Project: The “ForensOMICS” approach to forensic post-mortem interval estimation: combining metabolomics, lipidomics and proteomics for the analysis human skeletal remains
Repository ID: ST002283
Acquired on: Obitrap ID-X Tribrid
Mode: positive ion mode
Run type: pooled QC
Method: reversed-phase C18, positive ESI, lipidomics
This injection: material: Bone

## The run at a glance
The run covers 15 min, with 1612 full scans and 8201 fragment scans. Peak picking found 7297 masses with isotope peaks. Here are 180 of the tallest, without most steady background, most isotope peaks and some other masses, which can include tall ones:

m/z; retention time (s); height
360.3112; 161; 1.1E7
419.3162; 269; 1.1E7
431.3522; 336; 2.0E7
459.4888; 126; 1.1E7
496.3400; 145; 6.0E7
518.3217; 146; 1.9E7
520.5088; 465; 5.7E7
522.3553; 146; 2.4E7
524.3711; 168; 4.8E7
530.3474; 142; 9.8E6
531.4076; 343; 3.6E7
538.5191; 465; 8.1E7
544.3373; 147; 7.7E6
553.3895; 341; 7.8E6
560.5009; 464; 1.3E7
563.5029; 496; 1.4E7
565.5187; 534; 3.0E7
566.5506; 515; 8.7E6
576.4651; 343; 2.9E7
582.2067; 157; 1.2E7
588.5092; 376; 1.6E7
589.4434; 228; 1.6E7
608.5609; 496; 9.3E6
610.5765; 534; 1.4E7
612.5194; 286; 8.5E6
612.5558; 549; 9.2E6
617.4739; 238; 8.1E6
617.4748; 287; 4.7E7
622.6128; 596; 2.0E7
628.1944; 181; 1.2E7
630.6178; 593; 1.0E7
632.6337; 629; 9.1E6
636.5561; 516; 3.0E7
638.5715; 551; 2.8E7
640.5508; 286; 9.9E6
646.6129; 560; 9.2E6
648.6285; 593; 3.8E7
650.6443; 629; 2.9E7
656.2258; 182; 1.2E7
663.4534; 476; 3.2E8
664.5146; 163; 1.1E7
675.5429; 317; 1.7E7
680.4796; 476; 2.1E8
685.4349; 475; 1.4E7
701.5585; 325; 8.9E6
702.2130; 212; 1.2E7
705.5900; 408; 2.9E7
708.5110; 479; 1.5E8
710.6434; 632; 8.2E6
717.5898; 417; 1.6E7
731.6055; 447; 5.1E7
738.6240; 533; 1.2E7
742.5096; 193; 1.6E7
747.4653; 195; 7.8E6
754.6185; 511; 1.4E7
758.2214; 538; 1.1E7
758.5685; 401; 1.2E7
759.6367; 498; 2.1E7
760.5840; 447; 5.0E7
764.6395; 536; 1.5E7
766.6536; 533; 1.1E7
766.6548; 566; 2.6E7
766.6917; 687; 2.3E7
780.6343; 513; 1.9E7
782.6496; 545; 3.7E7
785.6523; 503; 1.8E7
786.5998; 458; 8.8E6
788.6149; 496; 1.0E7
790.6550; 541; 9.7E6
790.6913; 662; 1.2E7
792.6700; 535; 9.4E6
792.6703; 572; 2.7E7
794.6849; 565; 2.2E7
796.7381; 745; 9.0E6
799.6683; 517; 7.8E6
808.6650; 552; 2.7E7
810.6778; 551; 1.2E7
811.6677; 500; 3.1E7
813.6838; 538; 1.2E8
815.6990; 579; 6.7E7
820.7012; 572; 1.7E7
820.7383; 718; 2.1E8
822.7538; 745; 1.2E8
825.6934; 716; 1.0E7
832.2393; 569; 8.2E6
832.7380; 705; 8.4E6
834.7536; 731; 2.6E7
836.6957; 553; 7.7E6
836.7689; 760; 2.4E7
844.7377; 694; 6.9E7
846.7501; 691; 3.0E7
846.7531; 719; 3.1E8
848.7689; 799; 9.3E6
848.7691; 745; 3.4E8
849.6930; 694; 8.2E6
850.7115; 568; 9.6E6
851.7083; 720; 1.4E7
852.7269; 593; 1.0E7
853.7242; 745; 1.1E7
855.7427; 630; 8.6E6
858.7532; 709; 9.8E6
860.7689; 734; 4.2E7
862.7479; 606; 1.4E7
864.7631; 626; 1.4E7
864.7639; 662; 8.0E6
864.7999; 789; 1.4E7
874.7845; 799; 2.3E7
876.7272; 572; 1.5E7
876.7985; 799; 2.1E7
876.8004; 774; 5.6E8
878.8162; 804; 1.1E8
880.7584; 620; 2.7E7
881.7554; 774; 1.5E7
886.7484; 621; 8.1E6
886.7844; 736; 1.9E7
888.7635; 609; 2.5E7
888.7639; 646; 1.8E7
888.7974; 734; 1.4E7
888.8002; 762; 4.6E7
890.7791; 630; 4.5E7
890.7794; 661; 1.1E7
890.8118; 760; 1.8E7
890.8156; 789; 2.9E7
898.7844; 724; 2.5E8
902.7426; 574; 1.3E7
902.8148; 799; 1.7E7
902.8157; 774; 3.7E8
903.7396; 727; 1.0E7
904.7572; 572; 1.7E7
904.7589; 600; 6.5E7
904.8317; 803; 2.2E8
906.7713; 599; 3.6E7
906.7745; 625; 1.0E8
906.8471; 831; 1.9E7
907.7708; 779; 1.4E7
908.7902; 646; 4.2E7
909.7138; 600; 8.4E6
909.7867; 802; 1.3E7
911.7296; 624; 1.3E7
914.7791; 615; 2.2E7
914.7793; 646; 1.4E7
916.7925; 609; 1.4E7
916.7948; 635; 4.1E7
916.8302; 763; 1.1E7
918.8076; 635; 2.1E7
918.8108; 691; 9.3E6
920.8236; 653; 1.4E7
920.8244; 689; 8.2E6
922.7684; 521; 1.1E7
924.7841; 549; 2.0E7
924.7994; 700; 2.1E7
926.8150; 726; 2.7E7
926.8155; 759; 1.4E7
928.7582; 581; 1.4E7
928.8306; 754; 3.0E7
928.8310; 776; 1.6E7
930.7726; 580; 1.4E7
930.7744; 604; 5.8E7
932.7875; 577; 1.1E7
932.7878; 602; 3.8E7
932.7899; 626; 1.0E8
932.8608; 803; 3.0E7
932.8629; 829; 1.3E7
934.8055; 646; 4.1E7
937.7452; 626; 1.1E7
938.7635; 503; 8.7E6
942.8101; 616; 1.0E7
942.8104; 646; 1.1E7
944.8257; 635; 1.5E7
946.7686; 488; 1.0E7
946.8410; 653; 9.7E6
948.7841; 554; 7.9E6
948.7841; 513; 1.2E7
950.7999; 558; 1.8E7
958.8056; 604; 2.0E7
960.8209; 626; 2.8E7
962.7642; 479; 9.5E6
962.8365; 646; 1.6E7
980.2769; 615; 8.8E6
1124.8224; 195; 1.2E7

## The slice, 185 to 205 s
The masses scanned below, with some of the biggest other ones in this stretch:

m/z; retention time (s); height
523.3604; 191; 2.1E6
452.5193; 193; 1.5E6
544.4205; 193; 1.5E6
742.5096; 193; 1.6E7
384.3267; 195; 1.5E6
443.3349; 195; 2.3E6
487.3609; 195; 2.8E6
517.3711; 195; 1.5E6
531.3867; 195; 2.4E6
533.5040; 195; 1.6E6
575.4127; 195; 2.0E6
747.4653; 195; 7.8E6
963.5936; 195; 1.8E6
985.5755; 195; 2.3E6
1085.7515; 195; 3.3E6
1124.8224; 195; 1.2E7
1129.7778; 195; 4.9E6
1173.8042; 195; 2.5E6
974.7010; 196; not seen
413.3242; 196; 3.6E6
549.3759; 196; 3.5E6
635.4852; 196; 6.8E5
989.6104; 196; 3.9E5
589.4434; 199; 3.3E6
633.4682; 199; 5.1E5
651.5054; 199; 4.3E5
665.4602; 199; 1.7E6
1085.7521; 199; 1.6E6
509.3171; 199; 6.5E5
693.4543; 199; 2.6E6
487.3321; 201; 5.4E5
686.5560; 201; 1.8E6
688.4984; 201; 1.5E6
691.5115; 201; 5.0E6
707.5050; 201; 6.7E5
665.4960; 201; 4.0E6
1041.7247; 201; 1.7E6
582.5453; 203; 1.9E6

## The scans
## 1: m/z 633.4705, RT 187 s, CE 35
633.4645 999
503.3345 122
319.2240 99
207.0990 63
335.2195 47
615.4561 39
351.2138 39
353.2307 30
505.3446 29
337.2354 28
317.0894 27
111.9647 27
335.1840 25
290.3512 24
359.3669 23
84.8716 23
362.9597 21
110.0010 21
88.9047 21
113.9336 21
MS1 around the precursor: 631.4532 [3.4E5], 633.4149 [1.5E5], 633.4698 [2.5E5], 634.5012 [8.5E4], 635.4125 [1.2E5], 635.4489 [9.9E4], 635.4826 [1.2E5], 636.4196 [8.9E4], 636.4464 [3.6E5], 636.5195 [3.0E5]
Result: Ranked ion formulas (unconfirmed): C36H66NaO7+ 0.46.

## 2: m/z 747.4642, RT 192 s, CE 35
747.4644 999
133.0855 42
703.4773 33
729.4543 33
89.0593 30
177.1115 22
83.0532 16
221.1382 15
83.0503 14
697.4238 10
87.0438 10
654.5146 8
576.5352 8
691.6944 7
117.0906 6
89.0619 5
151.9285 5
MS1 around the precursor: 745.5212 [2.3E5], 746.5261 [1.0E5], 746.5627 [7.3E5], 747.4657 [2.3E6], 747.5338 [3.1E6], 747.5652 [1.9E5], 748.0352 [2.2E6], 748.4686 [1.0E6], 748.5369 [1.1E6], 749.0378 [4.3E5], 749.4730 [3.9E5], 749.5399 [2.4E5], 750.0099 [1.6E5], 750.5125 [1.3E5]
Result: Tentatively Nigericin, COC1CC(CC2CCC(C)C(C(C)C(=O)O)O2)OC2(OC(C)(C3CCC(C)(C4OC(C5OC(O)(CO)C(C)CC5C)CC4C)O3)CC2C)C1C or a related isomer (C40H68O11, [M+Na]+). The spectrum may be mixed.
Fragment ions:
  747.4644: C40H68NaO11+ precursor
  729.4543: C40H66NaO10+ loss of H2O
  117.0906: C6H13O2+
  87.0438: C4H7O2+
Chance of each structure for C40H68O11 [M+Na]+:
  Nigericin, COC1CC(CC2CCC(C)C(C(C)C(=O)O)O2)OC2(OC(C)(C3CCC(C)(C4OC(C5OC(O)(CO)C(C)CC5C)CC4C)O3)CC2C)C1C: 26%
  COC1CC(CC(O)CCC(C)=CC(C)C(=O)O)OC2(OC(C)(C3CCC(C)(C4OC(C5OC(O)(CO)C(C)CC5C)CC4C)O3)CC2C)C1C: 13%
  CC1CC(C)C(O)(CO)OC1C1CC(C)C(C2(C)CCC(C3(C)CC(C)C4(OC(CC5CCC(C)C(C(C)C(=O)O)O5)CC(CO)C4C)O3)O2)O1: 8%
  none of these: 53%

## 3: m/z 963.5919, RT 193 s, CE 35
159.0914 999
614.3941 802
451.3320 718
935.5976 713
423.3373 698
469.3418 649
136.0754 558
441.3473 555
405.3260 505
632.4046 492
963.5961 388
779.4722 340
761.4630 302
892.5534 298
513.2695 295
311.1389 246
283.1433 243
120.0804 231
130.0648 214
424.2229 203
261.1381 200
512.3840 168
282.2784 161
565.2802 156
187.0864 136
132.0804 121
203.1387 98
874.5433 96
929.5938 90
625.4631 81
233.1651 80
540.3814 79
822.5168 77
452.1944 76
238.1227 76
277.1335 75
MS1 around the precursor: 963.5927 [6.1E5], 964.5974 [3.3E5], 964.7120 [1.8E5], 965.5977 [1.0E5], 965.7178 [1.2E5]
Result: Losses from the precursor: CO to 935.5976. Small ions: 159.0914 C10H11N2+, 136.0754 C8H10NO+, 132.0804 C9H10N+, 130.0648 C9H8N+, 120.0804 C8H10N+. Often a marker: 159.0914 (tryptophan immonium), 136.0754 (tyrosine immonium), 130.0648 (indole methylene); isomers are possible.

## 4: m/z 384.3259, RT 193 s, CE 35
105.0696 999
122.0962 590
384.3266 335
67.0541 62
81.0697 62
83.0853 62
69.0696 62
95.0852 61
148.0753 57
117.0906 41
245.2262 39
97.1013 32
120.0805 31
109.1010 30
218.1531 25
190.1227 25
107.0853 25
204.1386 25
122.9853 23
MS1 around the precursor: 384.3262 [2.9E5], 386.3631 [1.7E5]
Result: Likely formula C26H41NO ([M+H]+, ion C26H42NO+).
Fragment ions:
  384.3266: C26H42NO+ precursor
  148.0753: C9H10NO+
  122.0962: C8H12N+
  105.0696: C8H9+
  95.0852: C7H11+
  83.0853: C6H11+
  81.0697: C6H9+
  69.0696: C5H9+
  67.0541: C5H7+

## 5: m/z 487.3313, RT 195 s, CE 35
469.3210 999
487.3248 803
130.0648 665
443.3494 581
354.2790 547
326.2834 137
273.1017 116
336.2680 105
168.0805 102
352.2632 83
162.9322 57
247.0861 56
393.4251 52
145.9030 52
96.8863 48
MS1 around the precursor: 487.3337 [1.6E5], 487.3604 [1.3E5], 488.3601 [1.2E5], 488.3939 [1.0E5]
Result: Losses from the precursor: H2O to 469.3210. Small ions: 130.0648 C9H8N+. Often a marker: 130.0648 (indole methylene); isomers are possible.

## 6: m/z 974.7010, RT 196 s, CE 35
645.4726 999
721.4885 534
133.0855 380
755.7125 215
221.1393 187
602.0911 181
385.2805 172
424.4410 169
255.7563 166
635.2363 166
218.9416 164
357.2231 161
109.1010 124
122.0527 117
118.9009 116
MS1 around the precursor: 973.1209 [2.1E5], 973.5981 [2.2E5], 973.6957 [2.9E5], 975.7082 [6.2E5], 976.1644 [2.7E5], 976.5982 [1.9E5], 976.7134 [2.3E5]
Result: Small ions: 109.1010 C8H13+.

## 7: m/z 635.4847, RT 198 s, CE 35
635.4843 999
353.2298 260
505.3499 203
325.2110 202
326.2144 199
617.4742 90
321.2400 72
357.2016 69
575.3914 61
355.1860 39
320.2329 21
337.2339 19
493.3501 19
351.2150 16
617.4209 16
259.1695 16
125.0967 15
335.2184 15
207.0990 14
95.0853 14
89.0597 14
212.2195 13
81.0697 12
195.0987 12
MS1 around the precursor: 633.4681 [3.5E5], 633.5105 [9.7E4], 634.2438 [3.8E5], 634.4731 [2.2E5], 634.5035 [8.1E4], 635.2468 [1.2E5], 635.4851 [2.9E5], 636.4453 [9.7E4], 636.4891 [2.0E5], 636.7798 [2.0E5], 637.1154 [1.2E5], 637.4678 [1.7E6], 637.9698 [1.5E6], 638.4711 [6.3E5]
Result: Tentative composition C36H68NaO7+.
Fragment ions:
  635.4843: C36H68NaO7+ precursor
  617.4742: C36H66NaO6+ loss of H2O
  505.3499: C28H50NaO6+ loss of C8H18O
  493.3501: C27H50NaO6+ loss of C9H18O
  353.2298: C18H34NaO5+
  337.2339: C18H34NaO4+
  335.2184: C18H32NaO4+
  321.2400: C18H34NaO3+
  259.1695: C17H23O2+
  207.0990: C10H16NaO3+
  195.0987: C9H16NaO3+
  125.0967: C8H13O+
  95.0853: C7H11+
  81.0697: C6H9+

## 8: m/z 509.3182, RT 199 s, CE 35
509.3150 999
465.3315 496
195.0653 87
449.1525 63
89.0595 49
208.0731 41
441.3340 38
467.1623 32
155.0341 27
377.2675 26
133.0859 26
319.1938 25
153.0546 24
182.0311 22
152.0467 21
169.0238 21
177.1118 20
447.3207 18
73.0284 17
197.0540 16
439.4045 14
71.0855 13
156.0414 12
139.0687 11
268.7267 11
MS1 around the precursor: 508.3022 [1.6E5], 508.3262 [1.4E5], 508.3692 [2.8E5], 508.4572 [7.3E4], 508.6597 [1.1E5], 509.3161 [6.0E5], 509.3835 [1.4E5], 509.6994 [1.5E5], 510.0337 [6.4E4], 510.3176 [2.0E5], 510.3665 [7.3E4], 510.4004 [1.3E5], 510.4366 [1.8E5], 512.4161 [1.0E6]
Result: Small ions: 155.0341 C7H7O4+, 89.0595 C4H9O2+.

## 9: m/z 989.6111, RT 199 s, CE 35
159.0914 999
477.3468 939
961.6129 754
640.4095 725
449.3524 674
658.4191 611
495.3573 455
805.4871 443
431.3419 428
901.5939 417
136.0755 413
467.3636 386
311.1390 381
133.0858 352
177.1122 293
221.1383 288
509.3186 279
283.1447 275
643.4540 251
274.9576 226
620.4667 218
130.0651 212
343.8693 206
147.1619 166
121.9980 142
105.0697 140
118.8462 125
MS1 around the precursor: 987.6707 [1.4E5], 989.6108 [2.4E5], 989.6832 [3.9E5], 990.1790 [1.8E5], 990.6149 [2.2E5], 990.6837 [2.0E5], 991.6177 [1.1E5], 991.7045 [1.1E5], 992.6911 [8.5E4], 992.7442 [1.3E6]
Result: Losses from the precursor: CO to 961.6129. Small ions: 159.0914 C10H11N2+, 136.0755 C8H10NO+, 130.0651 C9H8N+, 105.0697 C8H9+. Often a marker: 159.0914 (tryptophan immonium), 136.0755 (tyrosine immonium), 130.0651 (indole methylene); isomers are possible. The spectrum may be mixed.

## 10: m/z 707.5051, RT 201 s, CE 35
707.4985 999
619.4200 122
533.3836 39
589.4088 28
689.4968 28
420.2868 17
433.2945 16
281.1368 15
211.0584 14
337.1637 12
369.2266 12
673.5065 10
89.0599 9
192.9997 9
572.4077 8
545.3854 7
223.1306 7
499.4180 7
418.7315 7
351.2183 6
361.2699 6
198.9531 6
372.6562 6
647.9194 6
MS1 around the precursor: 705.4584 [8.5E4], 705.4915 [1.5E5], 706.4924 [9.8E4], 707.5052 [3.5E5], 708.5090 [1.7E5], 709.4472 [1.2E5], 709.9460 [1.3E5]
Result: Small ions: 89.0599 C4H9O2+.

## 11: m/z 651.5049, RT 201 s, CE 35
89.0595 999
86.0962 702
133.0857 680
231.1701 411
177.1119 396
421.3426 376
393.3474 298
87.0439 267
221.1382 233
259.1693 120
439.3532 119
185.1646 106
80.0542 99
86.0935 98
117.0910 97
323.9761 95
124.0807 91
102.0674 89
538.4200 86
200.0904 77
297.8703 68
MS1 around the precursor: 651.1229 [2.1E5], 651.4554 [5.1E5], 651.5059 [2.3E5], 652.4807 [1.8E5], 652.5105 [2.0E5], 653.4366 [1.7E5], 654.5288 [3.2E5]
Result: Small ions: 117.0910 C6H13O2+, 89.0595 C4H9O2+, 87.0439 C4H7O2+, 86.0962 C5H12N+. Often a marker: 89.0595 (polyethylene glycol unit), 86.0962 (leucine or isoleucine immonium); isomers are possible. The spectrum may be mixed.

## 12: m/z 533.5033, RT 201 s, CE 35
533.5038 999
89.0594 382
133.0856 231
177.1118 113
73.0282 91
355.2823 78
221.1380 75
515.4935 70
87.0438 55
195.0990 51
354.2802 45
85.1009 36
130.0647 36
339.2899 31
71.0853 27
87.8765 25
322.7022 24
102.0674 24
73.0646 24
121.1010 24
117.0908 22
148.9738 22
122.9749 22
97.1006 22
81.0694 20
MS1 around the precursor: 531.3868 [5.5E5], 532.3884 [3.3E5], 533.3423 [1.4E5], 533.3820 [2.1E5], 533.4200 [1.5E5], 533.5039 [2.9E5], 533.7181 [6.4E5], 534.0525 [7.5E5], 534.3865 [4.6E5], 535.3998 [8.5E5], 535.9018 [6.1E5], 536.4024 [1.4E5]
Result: Tentative composition C34H65N2O2+. A better scan would help confirm this. The spectrum may be mixed.
Fragment ions:
  533.5038: C34H65N2O2+ precursor
  515.4935: C34H63N2O+ loss of H2O
  130.0647: C9H8N+
  121.1010: C9H13+
  117.0908: C6H13O2+
  97.1006: C7H13+
  87.0438: C4H7O2+
  85.1009: C6H13+
  81.0694: C6H9+
  73.0646: C4H9O+
  73.0282: C3H5O2+
  71.0853: C5H11+

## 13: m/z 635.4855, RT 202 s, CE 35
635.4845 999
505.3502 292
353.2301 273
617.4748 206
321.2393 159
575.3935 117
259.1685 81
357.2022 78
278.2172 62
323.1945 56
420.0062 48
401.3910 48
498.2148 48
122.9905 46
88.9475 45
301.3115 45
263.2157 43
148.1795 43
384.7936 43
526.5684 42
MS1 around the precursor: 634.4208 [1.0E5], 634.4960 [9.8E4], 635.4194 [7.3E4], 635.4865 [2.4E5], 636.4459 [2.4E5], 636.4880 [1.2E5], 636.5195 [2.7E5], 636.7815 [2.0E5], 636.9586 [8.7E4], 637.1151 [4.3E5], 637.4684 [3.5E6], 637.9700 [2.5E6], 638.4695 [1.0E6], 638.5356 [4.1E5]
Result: Tentative composition C36H68NaO7+.
Fragment ions:
  635.4845: C36H68NaO7+ precursor
  617.4748: C36H66NaO6+ loss of H2O
  505.3502: C28H50NaO6+ loss of C8H18O
  321.2393: C18H34NaO3+
  259.1685: C17H23O2+

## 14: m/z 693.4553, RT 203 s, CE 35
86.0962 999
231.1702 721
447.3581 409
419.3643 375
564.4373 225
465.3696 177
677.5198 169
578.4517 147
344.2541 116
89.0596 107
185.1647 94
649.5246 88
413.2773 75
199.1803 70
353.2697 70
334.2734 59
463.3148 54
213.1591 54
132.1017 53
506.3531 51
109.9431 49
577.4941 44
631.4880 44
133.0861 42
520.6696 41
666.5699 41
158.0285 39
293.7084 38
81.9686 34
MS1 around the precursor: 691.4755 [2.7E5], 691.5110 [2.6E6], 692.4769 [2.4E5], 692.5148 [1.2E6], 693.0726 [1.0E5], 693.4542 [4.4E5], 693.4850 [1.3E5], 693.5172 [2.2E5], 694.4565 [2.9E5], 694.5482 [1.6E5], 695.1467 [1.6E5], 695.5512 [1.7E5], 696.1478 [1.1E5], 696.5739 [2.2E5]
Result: Small ions: 132.1017 C6H14NO2+, 89.0596 C4H9O2+, 86.0962 C5H12N+. Often a marker: 86.0962 (leucine or isoleucine immonium); isomers are possible. The spectrum may be mixed.

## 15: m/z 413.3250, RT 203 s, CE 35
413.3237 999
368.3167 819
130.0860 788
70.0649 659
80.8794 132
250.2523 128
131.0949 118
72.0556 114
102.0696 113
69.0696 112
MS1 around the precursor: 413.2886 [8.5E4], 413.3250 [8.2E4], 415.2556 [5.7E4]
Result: Small ions: 130.0860 C6H12NO2+, 72.0556 C2H6N3+, 70.0649 C4H8N+, 69.0696 C5H9+. Often a marker: 70.0649 (proline immonium); isomers are possible. The spectrum may be mixed.

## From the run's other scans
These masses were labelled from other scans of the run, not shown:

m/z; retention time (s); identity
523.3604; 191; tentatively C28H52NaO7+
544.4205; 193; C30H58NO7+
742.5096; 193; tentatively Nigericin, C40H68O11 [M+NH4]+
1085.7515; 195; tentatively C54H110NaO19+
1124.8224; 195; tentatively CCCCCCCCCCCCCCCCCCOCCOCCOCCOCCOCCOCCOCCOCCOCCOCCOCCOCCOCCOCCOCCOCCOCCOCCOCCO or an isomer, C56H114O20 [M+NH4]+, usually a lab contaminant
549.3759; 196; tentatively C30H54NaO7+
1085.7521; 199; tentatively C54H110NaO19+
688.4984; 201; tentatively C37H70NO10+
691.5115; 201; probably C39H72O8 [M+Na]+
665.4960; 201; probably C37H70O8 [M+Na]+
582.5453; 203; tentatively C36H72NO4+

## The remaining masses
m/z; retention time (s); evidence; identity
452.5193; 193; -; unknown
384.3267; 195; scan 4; probably C26H41NO [M+H]+
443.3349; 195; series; probably a PEG-type polymer or detergent, in a series 44.026 Da apart in neutral mass
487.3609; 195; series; probably a PEG-type polymer or detergent, in a series 44.026 Da apart in neutral mass
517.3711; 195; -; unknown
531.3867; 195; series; probably a PEG-type polymer or detergent, in a series 44.026 Da apart in neutral mass
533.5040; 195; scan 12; tentatively C34H65N2O2+ (the spectrum may be mixed)
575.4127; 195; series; probably a PEG-type polymer or detergent, in a series 44.026 Da apart in neutral mass
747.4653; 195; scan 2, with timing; probably [M+Na]+ of the molecule that gives 742.5096 (tentatively Nigericin)
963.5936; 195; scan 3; unknown
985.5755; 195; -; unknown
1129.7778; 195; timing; probably [M+Na]+ of the molecule that gives 1124.8224 (C56H114O20), usually a lab contaminant
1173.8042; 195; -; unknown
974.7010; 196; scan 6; unknown
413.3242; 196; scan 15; unknown
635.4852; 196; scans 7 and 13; tentatively C36H68NaO7+
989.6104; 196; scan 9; unknown
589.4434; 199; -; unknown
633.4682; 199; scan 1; unknown
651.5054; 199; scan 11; unknown
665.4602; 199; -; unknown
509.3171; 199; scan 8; unknown
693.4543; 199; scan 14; unknown
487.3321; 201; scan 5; unknown
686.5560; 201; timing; probably [M+NH4]+ of the molecule that gives 691.5115 (C39H72O8)
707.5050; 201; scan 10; unknown
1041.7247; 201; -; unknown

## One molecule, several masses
- At 193 s, 2 masses probably come from one molecule, tentatively Nigericin (C40H68O11): 742.5096 [M+NH4]+ and 747.4653 [M+Na]+.
- At 195 s, 2 masses probably come from one molecule, tentatively CCCCCCCCCCCCCCCCCCOCCOCCOCCOCCOCCOCCOCCOCCOCCOCCOCCOCCOCCOCCOCCOCCOCCOCCOCCO or an isomer (C56H114O20), usually a lab contaminant: 1124.8224 [M+NH4]+ and 1129.7778 [M+Na]+.
- At 201 s, 2 masses probably come from one molecule, C39H72O8: 691.5115 [M+Na]+ and 686.5560 [M+NH4]+.